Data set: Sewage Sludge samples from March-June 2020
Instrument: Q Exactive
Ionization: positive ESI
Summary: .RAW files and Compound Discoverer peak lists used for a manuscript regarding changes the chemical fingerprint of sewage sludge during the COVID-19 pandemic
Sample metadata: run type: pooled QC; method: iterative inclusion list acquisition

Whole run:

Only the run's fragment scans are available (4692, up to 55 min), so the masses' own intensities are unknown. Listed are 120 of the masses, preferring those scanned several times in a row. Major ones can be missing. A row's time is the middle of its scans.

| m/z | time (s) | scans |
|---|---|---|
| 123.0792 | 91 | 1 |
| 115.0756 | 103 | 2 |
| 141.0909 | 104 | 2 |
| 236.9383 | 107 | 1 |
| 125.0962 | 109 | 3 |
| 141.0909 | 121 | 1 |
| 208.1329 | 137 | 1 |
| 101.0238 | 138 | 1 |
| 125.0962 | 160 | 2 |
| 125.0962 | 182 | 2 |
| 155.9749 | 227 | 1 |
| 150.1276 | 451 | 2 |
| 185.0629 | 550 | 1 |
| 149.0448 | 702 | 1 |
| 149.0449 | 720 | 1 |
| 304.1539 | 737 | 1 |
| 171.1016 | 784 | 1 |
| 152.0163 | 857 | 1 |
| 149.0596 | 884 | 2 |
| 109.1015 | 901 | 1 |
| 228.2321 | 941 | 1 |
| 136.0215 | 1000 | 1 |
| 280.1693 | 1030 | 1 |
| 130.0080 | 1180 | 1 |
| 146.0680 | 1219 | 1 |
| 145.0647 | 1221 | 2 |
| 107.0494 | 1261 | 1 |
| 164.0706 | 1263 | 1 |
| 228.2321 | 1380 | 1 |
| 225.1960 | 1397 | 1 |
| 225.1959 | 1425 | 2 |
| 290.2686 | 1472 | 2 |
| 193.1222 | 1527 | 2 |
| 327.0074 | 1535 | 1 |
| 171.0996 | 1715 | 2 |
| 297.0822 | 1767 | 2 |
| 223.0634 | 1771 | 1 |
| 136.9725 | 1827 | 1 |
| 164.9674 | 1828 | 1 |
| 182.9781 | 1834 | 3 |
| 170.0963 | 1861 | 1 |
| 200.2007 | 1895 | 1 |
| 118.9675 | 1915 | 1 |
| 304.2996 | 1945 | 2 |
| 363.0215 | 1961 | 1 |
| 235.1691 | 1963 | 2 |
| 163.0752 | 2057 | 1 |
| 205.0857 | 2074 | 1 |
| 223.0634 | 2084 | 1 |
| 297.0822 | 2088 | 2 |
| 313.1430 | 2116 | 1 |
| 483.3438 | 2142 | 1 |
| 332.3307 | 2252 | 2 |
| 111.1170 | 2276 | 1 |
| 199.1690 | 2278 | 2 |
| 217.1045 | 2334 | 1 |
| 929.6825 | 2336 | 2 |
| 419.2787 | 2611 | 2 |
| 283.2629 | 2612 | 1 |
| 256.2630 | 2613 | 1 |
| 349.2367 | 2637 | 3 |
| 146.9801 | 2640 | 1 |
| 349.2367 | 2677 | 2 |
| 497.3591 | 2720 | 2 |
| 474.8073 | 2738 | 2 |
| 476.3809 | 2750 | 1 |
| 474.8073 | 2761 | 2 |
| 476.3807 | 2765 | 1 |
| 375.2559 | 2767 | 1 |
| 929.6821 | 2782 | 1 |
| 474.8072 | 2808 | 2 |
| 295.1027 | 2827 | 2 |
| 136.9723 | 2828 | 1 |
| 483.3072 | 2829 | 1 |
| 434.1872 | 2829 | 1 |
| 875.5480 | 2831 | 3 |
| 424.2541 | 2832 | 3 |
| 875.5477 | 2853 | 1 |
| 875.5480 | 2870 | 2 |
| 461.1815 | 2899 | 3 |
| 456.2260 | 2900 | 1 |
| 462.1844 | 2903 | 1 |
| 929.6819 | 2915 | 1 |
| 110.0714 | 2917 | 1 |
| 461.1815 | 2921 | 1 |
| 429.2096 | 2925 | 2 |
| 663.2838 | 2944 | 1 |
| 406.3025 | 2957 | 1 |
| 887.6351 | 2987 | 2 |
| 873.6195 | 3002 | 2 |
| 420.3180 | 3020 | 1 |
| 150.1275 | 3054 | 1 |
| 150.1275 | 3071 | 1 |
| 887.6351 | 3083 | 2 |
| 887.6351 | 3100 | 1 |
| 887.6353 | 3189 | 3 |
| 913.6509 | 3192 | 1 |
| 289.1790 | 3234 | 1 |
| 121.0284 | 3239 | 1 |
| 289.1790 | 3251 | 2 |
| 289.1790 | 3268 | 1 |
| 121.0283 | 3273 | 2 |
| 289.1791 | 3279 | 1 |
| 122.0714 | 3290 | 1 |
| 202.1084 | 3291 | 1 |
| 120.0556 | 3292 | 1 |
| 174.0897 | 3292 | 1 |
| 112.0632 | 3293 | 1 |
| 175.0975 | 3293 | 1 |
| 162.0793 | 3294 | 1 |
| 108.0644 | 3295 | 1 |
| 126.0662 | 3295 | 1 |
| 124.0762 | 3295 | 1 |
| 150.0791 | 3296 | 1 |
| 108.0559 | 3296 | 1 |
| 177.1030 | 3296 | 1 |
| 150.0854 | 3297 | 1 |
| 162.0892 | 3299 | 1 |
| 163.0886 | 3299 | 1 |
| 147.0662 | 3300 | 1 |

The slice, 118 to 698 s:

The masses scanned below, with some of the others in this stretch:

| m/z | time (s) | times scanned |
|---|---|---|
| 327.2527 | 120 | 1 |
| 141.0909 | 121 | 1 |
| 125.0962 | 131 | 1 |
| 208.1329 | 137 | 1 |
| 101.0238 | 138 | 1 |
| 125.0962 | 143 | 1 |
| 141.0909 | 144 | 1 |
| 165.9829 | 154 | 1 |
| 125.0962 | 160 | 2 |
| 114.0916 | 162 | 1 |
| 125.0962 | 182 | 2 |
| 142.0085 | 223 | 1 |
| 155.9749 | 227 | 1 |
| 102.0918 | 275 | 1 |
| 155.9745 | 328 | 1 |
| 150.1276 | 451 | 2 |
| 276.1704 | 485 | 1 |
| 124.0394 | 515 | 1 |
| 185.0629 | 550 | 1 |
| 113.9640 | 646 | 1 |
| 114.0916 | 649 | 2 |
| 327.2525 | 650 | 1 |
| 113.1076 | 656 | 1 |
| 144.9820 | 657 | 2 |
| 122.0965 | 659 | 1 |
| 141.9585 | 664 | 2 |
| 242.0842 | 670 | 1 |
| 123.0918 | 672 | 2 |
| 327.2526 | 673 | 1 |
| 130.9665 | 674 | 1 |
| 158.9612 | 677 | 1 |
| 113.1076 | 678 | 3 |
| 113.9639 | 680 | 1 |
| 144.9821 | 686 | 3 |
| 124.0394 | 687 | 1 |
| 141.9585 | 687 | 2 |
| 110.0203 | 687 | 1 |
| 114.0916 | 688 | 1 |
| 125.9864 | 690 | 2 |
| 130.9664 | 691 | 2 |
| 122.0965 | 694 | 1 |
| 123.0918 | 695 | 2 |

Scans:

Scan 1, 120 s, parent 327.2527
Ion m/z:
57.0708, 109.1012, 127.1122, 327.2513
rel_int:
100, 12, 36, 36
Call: Tentative composition C19H35O4+.
Fragment ions:
  m/z 57.0708 C4H9+
  m/z 109.1012 C8H13+
  m/z 127.1122 C8H15O+
  m/z 327.2513 precursor

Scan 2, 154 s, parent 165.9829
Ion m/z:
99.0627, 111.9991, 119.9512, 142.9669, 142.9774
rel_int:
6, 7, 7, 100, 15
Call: Reads as inorganic or metal-containing ion. (p = 0.65)

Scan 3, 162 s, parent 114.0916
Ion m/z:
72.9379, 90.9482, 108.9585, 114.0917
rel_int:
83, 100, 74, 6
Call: Tentative composition C6H12NO+. Some main peaks are unassigned, so the spectrum may be mixed.

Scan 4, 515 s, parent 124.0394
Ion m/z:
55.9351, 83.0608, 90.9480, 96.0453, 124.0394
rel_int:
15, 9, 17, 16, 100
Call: C6H6NO2+; most likely C6H5NO2 as [M+H]+. No structure assigned.

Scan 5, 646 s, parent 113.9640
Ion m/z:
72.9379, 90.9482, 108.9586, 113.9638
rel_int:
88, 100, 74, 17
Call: Likely iron adduct ion: FeC2H4NO+. (p = 0.97)

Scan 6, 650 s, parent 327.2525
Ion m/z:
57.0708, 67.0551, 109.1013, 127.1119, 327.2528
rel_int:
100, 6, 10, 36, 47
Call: Tentative composition C19H35O4+.
Fragment ions:
  m/z 57.0708 C4H9+
  m/z 67.0551 C5H7+
  m/z 109.1013 C8H13+
  m/z 127.1119 C8H15O+
  m/z 327.2528 precursor

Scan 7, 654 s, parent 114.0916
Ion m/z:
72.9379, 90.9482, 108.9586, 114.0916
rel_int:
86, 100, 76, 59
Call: Tentative composition C6H12NO+. Some main peaks are unassigned, so the spectrum may be mixed.

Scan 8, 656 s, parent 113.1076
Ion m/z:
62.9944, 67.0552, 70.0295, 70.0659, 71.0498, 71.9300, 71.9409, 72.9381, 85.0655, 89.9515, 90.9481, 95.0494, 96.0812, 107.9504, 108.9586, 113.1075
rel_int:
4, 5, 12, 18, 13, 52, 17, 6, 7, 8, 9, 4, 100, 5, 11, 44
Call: C6H13N2+; most likely C6H12N2 as [M+H]+. No structure assigned. (p = 0.71).
Fragment ions:
  m/z 67.0552 C5H7+
  m/z 70.0659 C4H8N+
  m/z 96.0812 C6H10N+
  m/z 113.1075 precursor

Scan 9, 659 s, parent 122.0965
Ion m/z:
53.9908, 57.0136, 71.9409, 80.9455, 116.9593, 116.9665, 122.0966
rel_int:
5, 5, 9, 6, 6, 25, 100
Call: Tentative composition C8H12N+. A better scan would help confirm this.

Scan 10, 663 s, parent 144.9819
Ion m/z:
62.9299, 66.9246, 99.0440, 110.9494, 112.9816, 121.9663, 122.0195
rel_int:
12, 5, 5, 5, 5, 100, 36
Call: Reads as inorganic or metal-containing ion. (p = 0.80)

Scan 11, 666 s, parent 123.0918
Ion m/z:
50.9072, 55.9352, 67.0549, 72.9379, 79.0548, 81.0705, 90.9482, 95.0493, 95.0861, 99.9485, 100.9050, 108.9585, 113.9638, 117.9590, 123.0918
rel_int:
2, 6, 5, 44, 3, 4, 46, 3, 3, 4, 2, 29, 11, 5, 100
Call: Tentative composition C7H11N2+. The call may need more than this one scan. Some main peaks are unassigned, so the spectrum may be mixed.

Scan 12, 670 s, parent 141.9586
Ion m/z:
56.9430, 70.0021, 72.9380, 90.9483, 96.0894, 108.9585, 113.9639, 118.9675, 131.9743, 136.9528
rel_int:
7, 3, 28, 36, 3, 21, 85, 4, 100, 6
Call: Reads as inorganic or metal-containing ion. (p = 0.80)

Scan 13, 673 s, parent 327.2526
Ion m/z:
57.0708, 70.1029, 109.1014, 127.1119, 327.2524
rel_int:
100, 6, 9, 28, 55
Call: Tentative composition C19H35O4+.
Fragment ions:
  m/z 57.0708 C4H9+
  m/z 109.1014 C8H13+
  m/z 127.1119 C8H15O+
  m/z 327.2524 precursor

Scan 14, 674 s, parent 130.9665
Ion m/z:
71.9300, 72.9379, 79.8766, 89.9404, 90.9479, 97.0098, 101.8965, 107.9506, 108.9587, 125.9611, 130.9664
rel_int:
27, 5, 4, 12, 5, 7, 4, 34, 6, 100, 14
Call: Reads as inorganic or metal-containing ion. (p = 0.80)

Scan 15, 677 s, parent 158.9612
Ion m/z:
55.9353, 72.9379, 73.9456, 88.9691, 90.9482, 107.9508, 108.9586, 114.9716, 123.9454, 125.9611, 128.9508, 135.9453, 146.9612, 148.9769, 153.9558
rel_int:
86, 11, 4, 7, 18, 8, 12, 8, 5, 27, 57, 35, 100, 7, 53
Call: Reads as inorganic or metal-containing ion. (p = 0.80)

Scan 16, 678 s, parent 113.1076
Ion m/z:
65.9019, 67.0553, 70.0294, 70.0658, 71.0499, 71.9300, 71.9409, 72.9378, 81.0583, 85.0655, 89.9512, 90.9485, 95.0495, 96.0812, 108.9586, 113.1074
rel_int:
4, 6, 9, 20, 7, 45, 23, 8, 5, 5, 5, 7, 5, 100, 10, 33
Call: C6H13N2+; most likely C6H12N2 as [M+H]+. No structure assigned. (p = 0.71).
Fragment ions:
  m/z 67.0553 C5H7+
  m/z 70.0658 C4H8N+
  m/z 96.0812 C6H10N+
  m/z 113.1074 precursor

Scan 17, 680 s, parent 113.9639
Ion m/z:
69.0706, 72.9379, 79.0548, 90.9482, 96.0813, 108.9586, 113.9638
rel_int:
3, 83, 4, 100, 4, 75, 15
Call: Likely iron adduct ion: FeC2H4NO+. (p = 0.97)

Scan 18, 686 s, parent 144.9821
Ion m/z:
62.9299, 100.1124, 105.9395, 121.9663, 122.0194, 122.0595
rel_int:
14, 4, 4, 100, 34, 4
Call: Reads as inorganic or metal-containing ion. (p = 0.80)

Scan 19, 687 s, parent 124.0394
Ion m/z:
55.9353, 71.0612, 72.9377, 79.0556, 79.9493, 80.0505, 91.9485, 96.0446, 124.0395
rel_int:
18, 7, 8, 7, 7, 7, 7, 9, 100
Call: The ion is C6H6NO2+. Possibly formed in the source.

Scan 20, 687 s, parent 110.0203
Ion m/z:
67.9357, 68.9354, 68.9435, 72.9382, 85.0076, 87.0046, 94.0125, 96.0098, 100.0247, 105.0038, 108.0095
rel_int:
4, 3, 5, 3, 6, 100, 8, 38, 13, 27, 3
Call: Reads as inorganic or metal-containing ion. (p = 0.92)

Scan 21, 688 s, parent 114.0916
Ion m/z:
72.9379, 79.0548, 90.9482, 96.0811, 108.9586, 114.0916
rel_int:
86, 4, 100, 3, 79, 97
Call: Tentative composition C6H12NO+. Some main peaks are unassigned, so the spectrum may be mixed.

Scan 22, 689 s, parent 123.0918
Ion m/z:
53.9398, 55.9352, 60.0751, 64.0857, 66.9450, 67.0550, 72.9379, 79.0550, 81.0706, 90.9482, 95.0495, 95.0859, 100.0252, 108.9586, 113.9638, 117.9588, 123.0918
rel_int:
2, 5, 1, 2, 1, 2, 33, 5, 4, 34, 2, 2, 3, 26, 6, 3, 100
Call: Tentative composition C7H11N2+. The call may need more than this one scan.

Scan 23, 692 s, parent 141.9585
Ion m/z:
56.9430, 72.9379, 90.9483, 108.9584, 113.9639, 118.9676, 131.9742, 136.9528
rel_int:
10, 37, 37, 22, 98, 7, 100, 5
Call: Reads as inorganic or metal-containing ion. (p = 0.80)

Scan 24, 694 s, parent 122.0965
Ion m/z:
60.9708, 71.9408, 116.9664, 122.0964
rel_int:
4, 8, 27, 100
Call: Tentative composition C8H12N+. A better scan would help confirm this.

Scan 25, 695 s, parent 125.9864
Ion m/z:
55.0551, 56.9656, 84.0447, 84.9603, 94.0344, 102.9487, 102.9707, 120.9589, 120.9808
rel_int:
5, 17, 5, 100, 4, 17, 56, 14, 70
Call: Reads as inorganic or metal-containing ion. (p = 0.80)

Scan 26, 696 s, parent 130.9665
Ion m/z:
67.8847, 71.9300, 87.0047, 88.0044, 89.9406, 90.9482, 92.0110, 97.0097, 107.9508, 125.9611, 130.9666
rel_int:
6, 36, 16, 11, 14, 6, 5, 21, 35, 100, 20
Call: Reads as inorganic or metal-containing ion. (p = 0.80)

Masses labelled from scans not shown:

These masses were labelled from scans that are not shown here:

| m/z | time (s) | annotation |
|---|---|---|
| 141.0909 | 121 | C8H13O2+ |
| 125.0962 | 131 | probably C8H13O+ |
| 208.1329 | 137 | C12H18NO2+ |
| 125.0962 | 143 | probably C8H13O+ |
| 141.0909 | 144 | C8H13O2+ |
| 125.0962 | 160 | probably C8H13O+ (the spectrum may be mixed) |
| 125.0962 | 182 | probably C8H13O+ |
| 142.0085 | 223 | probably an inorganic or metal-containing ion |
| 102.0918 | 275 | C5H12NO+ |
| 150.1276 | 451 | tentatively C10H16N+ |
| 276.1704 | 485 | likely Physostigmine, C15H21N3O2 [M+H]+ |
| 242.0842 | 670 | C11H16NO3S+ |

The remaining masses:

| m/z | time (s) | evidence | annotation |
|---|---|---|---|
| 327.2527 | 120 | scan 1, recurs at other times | tentatively C19H35O4+ (perhaps background, or a peak's tail) |
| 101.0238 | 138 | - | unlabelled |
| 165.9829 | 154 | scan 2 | probably an inorganic or metal-containing ion |
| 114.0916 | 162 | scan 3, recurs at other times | tentatively C6H12NO+ (the spectrum may be mixed) (perhaps background, or a peak's tail) |
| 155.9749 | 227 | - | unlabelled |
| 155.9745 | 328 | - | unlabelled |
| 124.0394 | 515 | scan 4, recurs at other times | probably C6H5NO2 [M+H]+ (perhaps background, or a peak's tail) |
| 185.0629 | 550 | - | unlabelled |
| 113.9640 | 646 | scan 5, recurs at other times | probably an iron adduct ion (perhaps background, or a peak's tail) |
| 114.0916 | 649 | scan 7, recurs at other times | tentatively C6H12NO+ (the spectrum may be mixed) (perhaps background, or a peak's tail) |
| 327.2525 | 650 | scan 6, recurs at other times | tentatively C19H35O4+ (perhaps background, or a peak's tail) |
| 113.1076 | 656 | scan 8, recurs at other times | probably C6H12N2 [M+H]+ (perhaps background, or a peak's tail) |
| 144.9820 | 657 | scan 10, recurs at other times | probably an inorganic or metal-containing ion (perhaps background, or a peak's tail) |
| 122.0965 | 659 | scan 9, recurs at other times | tentatively C8H12N+ (perhaps background, or a peak's tail) |
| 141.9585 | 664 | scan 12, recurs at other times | probably an inorganic or metal-containing ion (perhaps background, or a peak's tail) |
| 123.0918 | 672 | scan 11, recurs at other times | tentatively C7H11N2+ (the spectrum may be mixed) (perhaps background, or a peak's tail) |
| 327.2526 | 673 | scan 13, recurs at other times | tentatively C19H35O4+ (perhaps background, or a peak's tail) |
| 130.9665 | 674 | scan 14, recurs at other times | probably an inorganic or metal-containing ion (perhaps background, or a peak's tail) |
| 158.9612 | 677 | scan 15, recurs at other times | probably an inorganic or metal-containing ion (perhaps background, or a peak's tail) |
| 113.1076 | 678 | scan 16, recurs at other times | probably C6H12N2 [M+H]+ (perhaps background, or a peak's tail) |
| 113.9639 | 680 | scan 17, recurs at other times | probably an iron adduct ion (perhaps background, or a peak's tail) |
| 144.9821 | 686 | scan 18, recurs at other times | probably an inorganic or metal-containing ion (perhaps background, or a peak's tail) |
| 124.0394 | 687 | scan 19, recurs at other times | probably C6H6NO2+ (perhaps background, or a peak's tail) |
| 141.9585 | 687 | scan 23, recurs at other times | probably an inorganic or metal-containing ion (perhaps background, or a peak's tail) |
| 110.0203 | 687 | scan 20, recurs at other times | probably an inorganic or metal-containing ion (perhaps background, or a peak's tail) |
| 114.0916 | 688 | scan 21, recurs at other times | tentatively C6H12NO+ (the spectrum may be mixed) (perhaps background, or a peak's tail) |
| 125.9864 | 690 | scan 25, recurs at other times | probably an inorganic or metal-containing ion (perhaps background, or a peak's tail) |
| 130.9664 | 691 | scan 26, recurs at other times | probably an inorganic or metal-containing ion (perhaps background, or a peak's tail) |
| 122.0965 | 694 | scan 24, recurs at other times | tentatively C8H12N+ (perhaps background, or a peak's tail) |
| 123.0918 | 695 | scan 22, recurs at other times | tentatively C7H11N2+ (perhaps background, or a peak's tail) |